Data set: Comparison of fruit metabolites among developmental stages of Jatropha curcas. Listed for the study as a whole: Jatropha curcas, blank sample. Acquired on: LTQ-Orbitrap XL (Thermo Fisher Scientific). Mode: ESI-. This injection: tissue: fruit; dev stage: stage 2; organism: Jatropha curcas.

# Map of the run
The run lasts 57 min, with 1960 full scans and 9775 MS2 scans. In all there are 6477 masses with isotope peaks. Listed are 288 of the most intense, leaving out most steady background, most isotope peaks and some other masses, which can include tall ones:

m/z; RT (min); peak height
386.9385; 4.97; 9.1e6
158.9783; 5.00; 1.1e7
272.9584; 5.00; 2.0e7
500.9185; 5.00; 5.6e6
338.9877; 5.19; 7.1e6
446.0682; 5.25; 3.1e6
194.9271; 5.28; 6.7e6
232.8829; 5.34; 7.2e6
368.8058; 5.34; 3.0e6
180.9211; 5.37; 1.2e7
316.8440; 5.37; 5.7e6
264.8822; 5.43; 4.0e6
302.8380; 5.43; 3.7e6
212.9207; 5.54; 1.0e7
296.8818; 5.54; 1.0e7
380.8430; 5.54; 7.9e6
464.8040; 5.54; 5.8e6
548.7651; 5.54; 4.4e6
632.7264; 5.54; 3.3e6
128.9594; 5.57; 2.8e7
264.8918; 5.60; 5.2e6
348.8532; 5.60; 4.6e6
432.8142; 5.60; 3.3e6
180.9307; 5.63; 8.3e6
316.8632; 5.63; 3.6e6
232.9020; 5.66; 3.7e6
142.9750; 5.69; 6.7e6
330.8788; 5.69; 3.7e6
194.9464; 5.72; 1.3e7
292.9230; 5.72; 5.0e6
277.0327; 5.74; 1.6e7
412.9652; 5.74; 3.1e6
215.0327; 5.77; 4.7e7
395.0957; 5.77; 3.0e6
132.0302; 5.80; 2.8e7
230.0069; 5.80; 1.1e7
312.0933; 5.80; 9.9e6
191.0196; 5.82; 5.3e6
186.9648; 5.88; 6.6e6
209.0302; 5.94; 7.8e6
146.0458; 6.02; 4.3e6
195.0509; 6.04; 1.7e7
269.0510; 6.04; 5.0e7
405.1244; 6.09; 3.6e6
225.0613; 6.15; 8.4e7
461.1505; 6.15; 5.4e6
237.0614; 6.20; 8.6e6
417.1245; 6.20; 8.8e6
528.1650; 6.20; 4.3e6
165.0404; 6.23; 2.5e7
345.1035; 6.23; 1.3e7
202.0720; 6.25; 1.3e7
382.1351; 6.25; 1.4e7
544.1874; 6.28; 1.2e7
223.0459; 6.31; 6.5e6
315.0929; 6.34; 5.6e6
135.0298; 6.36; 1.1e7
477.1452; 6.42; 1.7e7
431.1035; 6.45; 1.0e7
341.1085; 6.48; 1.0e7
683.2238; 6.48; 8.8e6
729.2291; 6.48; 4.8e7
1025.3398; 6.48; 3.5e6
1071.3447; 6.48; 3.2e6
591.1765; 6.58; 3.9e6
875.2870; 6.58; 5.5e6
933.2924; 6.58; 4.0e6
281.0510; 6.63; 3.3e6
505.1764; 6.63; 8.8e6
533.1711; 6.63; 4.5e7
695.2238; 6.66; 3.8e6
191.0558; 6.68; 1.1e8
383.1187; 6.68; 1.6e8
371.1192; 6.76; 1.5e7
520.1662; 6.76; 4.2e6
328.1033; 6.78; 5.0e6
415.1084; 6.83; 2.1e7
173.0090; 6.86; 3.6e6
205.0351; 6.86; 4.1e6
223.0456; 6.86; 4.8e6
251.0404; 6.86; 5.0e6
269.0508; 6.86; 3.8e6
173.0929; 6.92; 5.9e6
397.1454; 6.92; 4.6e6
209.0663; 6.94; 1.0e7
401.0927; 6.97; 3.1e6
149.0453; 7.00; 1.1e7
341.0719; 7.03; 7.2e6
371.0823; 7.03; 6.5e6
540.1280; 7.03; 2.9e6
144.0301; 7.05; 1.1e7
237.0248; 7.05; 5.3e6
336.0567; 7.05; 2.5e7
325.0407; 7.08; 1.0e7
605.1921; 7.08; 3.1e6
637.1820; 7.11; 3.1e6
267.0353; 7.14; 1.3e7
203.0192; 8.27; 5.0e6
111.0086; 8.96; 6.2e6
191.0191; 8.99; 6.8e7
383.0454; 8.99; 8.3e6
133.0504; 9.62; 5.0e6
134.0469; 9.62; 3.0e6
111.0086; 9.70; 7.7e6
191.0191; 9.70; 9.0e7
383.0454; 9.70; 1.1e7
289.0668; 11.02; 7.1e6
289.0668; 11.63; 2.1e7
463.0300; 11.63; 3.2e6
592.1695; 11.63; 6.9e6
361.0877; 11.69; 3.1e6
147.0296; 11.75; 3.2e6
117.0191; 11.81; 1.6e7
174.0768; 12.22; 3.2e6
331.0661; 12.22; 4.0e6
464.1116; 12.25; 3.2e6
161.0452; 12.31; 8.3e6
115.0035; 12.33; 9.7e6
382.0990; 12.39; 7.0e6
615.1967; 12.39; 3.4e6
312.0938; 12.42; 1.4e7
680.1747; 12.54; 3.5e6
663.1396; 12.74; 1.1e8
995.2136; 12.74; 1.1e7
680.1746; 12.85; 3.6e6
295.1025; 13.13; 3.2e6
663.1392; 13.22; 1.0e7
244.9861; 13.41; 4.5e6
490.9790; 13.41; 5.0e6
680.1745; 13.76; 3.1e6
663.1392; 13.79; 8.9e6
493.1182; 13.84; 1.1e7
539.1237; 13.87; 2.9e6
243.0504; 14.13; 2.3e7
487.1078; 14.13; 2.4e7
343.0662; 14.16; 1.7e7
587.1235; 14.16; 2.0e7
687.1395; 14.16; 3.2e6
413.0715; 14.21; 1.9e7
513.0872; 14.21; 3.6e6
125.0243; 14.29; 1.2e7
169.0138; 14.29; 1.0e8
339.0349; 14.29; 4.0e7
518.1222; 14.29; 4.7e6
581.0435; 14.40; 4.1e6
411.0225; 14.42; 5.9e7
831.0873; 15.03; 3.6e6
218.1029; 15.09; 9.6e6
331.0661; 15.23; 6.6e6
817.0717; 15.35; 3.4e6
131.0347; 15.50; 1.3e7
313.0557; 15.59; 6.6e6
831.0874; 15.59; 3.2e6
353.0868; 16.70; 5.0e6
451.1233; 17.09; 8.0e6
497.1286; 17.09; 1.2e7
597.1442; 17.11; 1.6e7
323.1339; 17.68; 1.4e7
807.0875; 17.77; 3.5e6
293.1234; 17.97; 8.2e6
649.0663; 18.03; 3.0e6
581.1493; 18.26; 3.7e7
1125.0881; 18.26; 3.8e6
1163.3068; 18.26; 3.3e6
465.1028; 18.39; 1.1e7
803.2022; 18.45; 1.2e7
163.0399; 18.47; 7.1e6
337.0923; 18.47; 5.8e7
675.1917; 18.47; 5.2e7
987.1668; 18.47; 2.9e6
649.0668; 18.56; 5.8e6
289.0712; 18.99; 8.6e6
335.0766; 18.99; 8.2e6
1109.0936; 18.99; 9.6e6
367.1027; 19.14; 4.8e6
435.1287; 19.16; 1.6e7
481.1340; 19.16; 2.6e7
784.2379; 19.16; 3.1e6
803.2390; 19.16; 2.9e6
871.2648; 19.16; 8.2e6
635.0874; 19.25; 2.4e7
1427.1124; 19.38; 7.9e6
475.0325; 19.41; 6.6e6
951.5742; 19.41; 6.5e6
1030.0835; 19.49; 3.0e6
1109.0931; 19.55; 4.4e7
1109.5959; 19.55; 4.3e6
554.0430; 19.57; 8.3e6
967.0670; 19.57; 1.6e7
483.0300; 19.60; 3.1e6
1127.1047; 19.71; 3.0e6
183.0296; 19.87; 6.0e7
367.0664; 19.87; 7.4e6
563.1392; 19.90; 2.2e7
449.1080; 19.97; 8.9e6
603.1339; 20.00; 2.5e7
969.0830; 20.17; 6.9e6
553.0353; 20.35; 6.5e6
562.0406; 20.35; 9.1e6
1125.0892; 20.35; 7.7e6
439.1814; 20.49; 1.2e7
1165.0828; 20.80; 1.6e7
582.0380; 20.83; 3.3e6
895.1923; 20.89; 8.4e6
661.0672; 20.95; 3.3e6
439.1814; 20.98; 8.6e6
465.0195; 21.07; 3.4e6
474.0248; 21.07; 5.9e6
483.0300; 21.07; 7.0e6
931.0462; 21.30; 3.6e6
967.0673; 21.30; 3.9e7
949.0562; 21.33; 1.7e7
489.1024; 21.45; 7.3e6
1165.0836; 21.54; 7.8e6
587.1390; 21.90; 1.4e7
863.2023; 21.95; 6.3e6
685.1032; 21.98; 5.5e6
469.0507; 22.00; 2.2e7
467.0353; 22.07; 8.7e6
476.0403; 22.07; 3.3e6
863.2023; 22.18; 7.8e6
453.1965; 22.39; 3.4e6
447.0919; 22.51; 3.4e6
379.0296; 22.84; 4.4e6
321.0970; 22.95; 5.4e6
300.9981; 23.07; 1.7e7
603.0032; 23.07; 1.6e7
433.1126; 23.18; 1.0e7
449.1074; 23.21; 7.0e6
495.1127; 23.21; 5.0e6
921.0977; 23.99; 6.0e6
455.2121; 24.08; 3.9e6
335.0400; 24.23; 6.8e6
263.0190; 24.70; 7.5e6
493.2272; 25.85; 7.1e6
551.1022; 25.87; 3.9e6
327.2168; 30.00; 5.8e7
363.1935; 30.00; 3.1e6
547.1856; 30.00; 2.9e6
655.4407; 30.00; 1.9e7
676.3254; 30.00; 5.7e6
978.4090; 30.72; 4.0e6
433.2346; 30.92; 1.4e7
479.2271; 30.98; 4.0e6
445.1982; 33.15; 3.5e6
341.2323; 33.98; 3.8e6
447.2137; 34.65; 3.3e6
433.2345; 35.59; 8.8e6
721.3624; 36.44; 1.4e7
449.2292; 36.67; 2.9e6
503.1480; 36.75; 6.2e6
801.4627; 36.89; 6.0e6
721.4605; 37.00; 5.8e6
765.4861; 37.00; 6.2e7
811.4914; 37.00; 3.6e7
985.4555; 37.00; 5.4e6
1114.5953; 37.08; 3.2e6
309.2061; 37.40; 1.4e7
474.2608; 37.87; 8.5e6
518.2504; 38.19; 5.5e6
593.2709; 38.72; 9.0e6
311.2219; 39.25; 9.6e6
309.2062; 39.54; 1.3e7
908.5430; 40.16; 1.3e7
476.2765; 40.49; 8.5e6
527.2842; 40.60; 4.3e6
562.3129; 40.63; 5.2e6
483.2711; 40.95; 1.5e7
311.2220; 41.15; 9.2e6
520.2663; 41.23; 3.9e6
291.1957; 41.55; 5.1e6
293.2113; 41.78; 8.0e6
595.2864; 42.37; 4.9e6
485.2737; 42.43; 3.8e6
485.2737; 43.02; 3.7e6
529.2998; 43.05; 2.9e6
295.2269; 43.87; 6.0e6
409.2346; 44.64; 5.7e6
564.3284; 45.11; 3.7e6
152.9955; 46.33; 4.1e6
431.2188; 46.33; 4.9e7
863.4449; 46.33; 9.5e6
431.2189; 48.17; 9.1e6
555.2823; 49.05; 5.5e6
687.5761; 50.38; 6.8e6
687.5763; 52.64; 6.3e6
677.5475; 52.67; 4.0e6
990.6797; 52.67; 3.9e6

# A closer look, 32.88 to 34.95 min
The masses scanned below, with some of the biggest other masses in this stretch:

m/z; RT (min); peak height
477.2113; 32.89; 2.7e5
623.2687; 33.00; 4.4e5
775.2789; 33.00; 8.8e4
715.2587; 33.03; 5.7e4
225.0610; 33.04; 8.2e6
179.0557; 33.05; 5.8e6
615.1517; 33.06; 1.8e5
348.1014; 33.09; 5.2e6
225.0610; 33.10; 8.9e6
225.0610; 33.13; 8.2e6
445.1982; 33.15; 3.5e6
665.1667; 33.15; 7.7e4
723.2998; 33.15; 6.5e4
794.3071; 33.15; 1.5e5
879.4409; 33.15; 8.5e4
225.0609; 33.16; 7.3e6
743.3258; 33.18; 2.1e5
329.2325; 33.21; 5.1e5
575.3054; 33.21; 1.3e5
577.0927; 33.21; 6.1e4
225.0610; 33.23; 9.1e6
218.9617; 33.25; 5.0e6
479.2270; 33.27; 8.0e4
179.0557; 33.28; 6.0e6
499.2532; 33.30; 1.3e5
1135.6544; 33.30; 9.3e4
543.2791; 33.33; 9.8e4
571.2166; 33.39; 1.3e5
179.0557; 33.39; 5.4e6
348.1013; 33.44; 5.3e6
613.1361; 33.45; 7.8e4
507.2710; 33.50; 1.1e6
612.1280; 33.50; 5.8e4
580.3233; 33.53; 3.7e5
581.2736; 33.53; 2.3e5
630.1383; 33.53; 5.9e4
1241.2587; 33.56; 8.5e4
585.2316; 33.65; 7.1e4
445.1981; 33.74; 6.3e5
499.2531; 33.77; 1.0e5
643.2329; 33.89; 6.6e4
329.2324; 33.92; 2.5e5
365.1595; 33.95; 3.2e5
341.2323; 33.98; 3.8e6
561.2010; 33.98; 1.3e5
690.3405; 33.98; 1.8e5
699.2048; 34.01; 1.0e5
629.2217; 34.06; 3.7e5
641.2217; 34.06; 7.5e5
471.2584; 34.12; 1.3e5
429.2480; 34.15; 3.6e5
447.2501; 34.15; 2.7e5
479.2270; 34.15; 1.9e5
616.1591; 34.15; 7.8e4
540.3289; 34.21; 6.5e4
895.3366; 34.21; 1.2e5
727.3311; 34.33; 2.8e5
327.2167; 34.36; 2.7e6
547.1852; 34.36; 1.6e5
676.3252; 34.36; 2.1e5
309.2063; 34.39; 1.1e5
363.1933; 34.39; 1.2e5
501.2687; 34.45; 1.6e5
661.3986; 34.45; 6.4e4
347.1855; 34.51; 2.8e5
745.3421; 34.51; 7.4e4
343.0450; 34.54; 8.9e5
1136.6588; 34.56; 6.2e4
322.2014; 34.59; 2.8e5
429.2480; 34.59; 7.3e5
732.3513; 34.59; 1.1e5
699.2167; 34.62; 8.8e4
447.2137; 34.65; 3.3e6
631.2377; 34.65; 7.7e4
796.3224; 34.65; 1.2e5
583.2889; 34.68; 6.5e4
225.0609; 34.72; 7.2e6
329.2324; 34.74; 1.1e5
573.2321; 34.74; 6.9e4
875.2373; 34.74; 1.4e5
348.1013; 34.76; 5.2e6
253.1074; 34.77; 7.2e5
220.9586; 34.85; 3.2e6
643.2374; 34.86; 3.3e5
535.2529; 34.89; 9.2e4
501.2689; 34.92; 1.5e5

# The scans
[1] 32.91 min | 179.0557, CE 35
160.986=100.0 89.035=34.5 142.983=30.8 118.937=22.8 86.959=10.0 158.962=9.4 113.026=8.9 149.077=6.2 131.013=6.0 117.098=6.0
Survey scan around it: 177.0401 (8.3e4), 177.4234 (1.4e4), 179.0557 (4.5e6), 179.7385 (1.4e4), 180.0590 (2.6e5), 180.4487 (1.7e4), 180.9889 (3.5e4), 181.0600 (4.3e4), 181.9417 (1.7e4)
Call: Ion formula probably C6H11O6-. This ion alone may not settle the call. Much of the strong signal is not assigned to this ion.

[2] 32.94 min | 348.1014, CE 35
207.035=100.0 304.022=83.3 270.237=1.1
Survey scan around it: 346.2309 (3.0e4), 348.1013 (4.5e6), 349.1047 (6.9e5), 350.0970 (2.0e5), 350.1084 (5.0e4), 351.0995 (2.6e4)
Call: Tentatively Ampicillin, CC1(C)SC2C(NC(=O)C(N)c3ccccc3)C(=O)N2C1C(=O)O or a related isomer (C16H19N3O4S, [M-H]-). A better scan would help confirm this. Estimated probability 0.54.

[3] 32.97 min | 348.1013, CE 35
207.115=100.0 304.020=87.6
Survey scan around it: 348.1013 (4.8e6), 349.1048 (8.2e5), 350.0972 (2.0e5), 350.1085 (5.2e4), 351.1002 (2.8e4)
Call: Tentatively Ampicillin, CC1(C)SC2C(NC(=O)C(N)c3ccccc3)C(=O)N2C1C(=O)O or a related isomer (C16H19N3O4S, [M-H]-). A better scan would help confirm this. Estimated probability 0.54.
Peak formulas, by exact mass: m/z 207.115 C11H15N2O2-

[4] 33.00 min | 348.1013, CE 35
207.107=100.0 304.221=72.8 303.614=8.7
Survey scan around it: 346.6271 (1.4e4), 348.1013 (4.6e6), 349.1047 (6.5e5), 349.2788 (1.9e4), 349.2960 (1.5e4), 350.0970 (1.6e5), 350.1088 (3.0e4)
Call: Tentatively Ampicillin, CC1(C)SC2C(NC(=O)C(N)c3ccccc3)C(=O)N2C1C(=O)O or a related isomer (C16H19N3O4S, [M-H]-). A better scan would help confirm this. Estimated probability 0.54.

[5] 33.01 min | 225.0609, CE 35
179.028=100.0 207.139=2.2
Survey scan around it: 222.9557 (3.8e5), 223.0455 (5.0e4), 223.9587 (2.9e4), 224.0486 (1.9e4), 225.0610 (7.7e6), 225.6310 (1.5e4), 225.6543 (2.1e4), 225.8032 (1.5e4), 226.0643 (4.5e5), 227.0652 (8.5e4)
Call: Ion formula probably C7H13O8-. A better scan would help confirm this. Much of the strong signal is not assigned to this ion.

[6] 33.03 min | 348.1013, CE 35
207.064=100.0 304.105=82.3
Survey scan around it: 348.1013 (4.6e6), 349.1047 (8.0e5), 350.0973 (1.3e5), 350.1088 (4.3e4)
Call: Tentatively Ampicillin, CC1(C)SC2C(NC(=O)C(N)c3ccccc3)C(=O)N2C1C(=O)O or a related isomer (C16H19N3O4S, [M-H]-). A better scan would help confirm this. Estimated probability 0.54.

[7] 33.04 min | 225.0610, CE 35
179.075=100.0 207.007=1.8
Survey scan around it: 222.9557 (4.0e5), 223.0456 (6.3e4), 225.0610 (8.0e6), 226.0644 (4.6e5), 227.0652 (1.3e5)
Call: Ion formula probably C7H13O8-. A better scan would help confirm this. Much of the strong signal is not assigned to this ion.

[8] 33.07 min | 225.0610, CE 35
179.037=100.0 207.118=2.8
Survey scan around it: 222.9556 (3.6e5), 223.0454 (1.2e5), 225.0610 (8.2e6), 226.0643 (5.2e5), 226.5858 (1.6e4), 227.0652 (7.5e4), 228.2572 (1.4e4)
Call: Ion formula probably C7H13O8-. Much of the strong signal is not assigned to this ion.

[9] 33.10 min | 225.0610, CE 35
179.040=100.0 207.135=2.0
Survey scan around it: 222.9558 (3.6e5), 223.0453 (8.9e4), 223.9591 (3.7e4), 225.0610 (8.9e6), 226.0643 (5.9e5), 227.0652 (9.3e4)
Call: Ion formula probably C7H13O8-. A better scan would help confirm this. Much of the strong signal is not assigned to this ion.

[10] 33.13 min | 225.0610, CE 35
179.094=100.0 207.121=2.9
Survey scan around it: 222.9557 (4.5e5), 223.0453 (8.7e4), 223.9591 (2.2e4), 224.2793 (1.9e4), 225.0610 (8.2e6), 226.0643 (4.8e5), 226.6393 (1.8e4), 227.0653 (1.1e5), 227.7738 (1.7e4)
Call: Ion formula probably C7H13O8-. A better scan would help confirm this. Much of the strong signal is not assigned to this ion.

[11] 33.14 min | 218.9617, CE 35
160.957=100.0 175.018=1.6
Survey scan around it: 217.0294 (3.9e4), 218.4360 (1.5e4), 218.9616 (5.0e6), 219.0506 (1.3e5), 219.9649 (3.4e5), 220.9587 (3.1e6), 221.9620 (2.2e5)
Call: Tentatively 2,4-Dichlorophenoxyacetic acid, O=C(O)COc1ccc(Cl)cc1Cl or a related isomer (C8H6Cl2O3, [M-H]-). Estimated probability 0.66.
Structure candidates for C8H6Cl2O3 [M-H]-, most likely first: 2,4-Dichlorophenoxyacetic acid, O=C(O)COc1ccc(Cl)cc1Cl, p=35% | other, p=65%
Peak formulas, by exact mass: m/z 160.957 C6H3Cl2O- (C2H2O2 lost)

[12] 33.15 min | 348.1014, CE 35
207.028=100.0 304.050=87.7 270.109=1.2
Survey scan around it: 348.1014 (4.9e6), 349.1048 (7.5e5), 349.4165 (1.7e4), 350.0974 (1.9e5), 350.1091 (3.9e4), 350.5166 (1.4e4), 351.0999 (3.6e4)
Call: Tentatively Ampicillin, CC1(C)SC2C(NC(=O)C(N)c3ccccc3)C(=O)N2C1C(=O)O or a related isomer (C16H19N3O4S, [M-H]-). A better scan would help confirm this. Estimated probability 0.56.

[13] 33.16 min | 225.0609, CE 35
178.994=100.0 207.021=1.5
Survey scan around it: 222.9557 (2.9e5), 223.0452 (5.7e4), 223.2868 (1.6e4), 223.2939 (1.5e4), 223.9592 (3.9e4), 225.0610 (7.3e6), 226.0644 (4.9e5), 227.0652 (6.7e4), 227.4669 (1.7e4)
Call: Ion formula probably C7H13O8-. A better scan would help confirm this. Much of the strong signal is not assigned to this ion.

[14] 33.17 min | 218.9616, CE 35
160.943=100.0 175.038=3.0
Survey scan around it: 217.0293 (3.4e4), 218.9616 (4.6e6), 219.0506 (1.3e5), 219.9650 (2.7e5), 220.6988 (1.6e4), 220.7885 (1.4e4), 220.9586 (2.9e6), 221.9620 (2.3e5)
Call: Ion formula probably C8H5Cl2O3-. A better scan would help confirm this. Much of the strong signal is not assigned to this ion.

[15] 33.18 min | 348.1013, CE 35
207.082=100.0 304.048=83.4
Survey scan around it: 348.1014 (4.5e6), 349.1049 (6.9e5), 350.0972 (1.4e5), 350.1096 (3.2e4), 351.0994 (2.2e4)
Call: Tentatively Ampicillin, CC1(C)SC2C(NC(=O)C(N)c3ccccc3)C(=O)N2C1C(=O)O or a related isomer (C16H19N3O4S, [M-H]-). A better scan would help confirm this. Estimated probability 0.56.

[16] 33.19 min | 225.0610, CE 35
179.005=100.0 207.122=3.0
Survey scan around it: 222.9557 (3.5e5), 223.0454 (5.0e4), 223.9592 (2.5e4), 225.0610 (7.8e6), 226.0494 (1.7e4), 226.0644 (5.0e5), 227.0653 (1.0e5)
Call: Ion formula probably C7H13O8-. A better scan would help confirm this. Much of the strong signal is not assigned to this ion.

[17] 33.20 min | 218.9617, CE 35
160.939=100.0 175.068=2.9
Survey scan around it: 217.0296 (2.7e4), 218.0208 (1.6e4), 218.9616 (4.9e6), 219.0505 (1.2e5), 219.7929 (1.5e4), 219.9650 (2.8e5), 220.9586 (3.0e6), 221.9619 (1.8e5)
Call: Composition C8H5Cl2O3-; not identified further. A better scan would help confirm this. Much of the strong signal is not assigned to this ion.

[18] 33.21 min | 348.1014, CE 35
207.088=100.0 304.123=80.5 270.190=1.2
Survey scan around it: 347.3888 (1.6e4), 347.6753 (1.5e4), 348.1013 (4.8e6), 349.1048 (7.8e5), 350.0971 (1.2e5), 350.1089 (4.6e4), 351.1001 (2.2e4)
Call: Ion formula probably C16H18N3O4S-. A better scan would help confirm this. Much of the strong signal is not assigned to this ion.

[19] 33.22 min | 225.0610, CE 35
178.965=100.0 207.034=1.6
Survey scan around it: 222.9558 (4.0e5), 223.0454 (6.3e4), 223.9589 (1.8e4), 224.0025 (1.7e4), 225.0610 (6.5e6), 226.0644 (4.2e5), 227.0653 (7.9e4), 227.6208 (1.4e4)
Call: Ion formula probably C7H13O8-. A better scan would help confirm this. Much of the strong signal is not assigned to this ion.

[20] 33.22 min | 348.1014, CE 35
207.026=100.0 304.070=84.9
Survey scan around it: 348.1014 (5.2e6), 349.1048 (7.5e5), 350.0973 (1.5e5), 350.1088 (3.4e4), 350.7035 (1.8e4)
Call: Tentatively Ampicillin, CC1(C)SC2C(NC(=O)C(N)c3ccccc3)C(=O)N2C1C(=O)O or a related isomer (C16H19N3O4S, [M-H]-). A better scan would help confirm this. Estimated probability 0.56.

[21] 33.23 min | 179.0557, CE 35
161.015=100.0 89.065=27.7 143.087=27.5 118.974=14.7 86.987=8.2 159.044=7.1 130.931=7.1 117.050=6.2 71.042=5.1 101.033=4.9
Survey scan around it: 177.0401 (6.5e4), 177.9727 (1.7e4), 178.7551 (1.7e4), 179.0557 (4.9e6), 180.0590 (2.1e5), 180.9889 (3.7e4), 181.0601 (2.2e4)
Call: Ion formula probably C6H11O6-. A better scan would help confirm this. Much of the strong signal is not assigned to this ion.

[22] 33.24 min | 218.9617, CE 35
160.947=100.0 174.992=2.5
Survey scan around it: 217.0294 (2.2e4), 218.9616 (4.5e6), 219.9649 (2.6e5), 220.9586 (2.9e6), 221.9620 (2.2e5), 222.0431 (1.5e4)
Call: Composition C8H5Cl2O3-; not identified further. A better scan would help confirm this. Much of the strong signal is not assigned to this ion.

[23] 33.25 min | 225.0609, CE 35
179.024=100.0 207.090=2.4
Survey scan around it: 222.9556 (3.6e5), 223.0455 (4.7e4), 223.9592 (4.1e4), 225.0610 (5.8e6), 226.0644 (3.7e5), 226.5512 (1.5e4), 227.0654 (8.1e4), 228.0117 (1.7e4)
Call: Ion formula probably C7H13O8-. A better scan would help confirm this. Much of the strong signal is not assigned to this ion.

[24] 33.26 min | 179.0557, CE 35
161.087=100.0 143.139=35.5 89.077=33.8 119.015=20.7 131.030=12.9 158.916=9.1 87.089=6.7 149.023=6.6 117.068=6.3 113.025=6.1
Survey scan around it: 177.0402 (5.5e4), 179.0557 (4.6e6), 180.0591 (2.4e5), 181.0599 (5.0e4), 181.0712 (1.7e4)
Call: Ion formula probably C6H11O6-. A better scan would help confirm this. Much of the strong signal is not assigned to this ion.

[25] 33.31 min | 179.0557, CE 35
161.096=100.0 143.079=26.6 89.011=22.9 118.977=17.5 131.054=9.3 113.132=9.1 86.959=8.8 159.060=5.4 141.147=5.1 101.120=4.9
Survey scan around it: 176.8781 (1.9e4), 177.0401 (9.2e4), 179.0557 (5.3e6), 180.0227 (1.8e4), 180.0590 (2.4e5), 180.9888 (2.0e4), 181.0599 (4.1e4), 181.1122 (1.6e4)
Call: Ion formula probably C6H11O6-. A better scan would help confirm this. Much of the strong signal is not assigned to this ion.

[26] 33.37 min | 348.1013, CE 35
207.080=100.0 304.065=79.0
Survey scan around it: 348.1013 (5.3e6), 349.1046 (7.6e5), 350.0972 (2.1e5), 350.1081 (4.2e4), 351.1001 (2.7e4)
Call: Ion formula probably C16H18N3O4S-. A better scan would help confirm this.

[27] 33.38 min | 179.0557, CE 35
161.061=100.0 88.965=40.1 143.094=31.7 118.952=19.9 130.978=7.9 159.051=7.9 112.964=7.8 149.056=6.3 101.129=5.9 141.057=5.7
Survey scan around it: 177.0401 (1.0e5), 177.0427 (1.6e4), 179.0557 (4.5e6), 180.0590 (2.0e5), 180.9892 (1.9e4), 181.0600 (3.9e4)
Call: Ion formula probably C6H11O6-. A better scan would help confirm this. Much of the strong signal is not assigned to this ion.

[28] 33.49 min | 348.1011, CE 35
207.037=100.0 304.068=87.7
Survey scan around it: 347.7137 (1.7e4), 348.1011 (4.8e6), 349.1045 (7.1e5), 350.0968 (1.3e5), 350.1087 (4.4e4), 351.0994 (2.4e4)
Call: Tentatively Ampicillin, CC1(C)SC2C(NC(=O)C(N)c3ccccc3)C(=O)N2C1C(=O)O or a related isomer (C16H19N3O4S, [M-H]-). A better scan would help confirm this. Estimated probability 0.56.

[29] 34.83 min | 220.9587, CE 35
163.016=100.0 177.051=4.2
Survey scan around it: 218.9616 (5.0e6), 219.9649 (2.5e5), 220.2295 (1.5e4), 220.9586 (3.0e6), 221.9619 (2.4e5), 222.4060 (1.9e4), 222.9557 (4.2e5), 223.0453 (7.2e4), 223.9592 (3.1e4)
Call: Ion formula probably C8H5Cl2O3-. The selected precursor is its M+2 isotope peak.

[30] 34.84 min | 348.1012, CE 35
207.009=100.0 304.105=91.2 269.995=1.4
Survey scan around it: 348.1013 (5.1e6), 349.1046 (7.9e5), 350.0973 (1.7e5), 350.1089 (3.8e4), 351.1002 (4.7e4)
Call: Likely Ampicillin, CC1(C)SC2C(NC(=O)C(N)c3ccccc3)C(=O)N2C1C(=O)O or a close isomer (C16H19N3O4S, [M-H]-). A better scan would help confirm this. Estimated probability 0.75.
Structure candidates for C16H19N3O4S [M-H]-, most likely first: Ampicillin, CC1(C)SC2C(NC(=O)C(N)c3ccccc3)C(=O)N2C1C(=O)O, p=16% | Penicillin T, CC1(C)SC2C(NC(=O)Cc3ccc(N)cc3)C(=O)N2C1C(=O)O, p=3% | other, p=81%

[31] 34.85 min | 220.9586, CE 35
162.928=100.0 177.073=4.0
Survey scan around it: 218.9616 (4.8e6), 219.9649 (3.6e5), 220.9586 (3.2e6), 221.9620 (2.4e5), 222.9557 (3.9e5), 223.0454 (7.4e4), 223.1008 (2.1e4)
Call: Composition C8H5Cl2O3-; not identified further. The selected precursor is its M+2 isotope peak.

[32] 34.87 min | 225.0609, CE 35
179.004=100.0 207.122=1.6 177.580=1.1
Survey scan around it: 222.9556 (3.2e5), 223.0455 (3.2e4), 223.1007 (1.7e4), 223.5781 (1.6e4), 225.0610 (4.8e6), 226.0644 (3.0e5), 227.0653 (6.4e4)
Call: Ion formula probably C7H13O8-. A better scan would help confirm this. Much of the strong signal is not assigned to this ion.

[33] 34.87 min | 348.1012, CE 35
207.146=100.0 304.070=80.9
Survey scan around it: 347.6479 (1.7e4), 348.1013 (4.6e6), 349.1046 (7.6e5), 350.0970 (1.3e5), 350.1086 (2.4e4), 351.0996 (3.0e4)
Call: Ion formula probably C16H18N3O4S-. A better scan would help confirm this. Much of the strong signal is not assigned to this ion.

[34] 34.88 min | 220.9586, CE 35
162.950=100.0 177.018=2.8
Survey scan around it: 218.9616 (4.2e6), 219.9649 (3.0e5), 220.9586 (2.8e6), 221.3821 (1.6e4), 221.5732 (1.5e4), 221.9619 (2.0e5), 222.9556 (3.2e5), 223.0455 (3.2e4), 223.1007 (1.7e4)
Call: Composition C8H5Cl2O3-; not identified further. The selected precursor is its M+2 isotope peak.

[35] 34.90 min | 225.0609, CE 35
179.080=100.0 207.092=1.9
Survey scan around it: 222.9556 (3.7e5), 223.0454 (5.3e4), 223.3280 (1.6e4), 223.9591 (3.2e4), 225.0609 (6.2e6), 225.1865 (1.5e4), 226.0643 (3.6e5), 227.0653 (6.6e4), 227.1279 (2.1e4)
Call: Ion formula probably C7H13O8-. A better scan would help confirm this. Much of the strong signal is not assigned to this ion.

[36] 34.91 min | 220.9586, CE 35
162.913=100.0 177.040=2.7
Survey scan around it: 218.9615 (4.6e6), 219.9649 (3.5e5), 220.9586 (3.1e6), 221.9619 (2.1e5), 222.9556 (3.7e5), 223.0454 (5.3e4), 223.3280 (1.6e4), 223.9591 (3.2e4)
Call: Ion formula probably C8H5Cl2O3-. The selected precursor is its M+2 isotope peak.

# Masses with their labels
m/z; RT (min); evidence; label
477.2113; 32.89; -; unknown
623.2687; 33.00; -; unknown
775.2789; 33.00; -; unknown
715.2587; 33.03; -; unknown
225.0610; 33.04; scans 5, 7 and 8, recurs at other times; tentatively C7H13O8- (the spectrum may be mixed) (perhaps background, or a peak's tail)
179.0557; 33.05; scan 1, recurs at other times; tentatively C6H11O6- (the spectrum may be mixed) (perhaps background, or a peak's tail)
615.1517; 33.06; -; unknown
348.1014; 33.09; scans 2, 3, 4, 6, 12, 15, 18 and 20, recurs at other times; tentatively Ampicillin or an isomer, C16H19N3O4S [M-H]- (perhaps background, or a peak's tail)
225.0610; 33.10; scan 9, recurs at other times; tentatively C7H13O8- (the spectrum may be mixed) (perhaps background, or a peak's tail)
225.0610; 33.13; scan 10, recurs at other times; tentatively C7H13O8- (the spectrum may be mixed) (perhaps background, or a peak's tail)
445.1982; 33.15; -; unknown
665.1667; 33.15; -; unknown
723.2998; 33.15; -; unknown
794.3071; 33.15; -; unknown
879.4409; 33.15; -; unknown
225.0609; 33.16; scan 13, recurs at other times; tentatively C7H13O8- (the spectrum may be mixed) (perhaps background, or a peak's tail)
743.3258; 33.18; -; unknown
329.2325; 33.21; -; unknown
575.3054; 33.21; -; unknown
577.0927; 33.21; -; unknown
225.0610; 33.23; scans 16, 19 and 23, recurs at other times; tentatively C7H13O8- (the spectrum may be mixed) (perhaps background, or a peak's tail)
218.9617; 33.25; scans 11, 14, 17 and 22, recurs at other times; tentatively 2,4-Dichlorophenoxyacetic acid or an isomer, C8H6Cl2O3 [M-H]- (perhaps background, or a peak's tail)
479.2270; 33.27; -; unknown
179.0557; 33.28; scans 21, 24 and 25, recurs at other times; tentatively C6H11O6- (the spectrum may be mixed) (perhaps background, or a peak's tail)
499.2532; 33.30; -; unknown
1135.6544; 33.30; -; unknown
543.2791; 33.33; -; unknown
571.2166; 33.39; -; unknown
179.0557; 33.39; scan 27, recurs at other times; tentatively C6H11O6- (the spectrum may be mixed) (perhaps background, or a peak's tail)
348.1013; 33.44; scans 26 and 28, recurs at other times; tentatively Ampicillin or an isomer, C16H19N3O4S [M-H]- (perhaps background, or a peak's tail)
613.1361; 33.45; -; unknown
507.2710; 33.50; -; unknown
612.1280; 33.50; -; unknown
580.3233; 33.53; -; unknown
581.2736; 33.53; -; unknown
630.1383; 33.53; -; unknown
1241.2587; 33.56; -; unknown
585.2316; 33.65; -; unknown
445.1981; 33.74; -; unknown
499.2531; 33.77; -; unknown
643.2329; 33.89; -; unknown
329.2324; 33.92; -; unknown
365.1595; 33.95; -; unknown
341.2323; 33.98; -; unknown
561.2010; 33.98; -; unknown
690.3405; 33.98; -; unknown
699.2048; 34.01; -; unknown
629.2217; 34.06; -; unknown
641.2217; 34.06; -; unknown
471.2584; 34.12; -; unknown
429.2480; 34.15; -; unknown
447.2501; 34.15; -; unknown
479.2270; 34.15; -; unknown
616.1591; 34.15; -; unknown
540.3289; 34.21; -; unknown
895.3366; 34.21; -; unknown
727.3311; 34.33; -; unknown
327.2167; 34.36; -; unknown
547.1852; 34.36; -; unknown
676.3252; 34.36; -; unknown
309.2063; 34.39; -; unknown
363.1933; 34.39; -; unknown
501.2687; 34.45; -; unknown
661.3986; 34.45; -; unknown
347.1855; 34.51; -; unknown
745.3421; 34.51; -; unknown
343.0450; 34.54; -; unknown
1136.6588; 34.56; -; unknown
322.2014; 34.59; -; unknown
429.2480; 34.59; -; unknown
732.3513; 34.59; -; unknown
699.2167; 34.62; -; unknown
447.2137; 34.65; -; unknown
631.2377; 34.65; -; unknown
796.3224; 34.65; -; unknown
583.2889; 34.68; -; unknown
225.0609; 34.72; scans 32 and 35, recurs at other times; tentatively C7H13O8- (the spectrum may be mixed) (perhaps background, or a peak's tail)
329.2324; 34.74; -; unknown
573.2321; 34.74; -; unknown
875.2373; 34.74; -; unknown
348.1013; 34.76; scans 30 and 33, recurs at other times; likely Ampicillin or an isomer, C16H19N3O4S [M-H]- (perhaps background, or a peak's tail)
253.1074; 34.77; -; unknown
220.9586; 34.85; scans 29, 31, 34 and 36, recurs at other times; perhaps an isotope peak of C8H5Cl2O3- (perhaps background, or a peak's tail)
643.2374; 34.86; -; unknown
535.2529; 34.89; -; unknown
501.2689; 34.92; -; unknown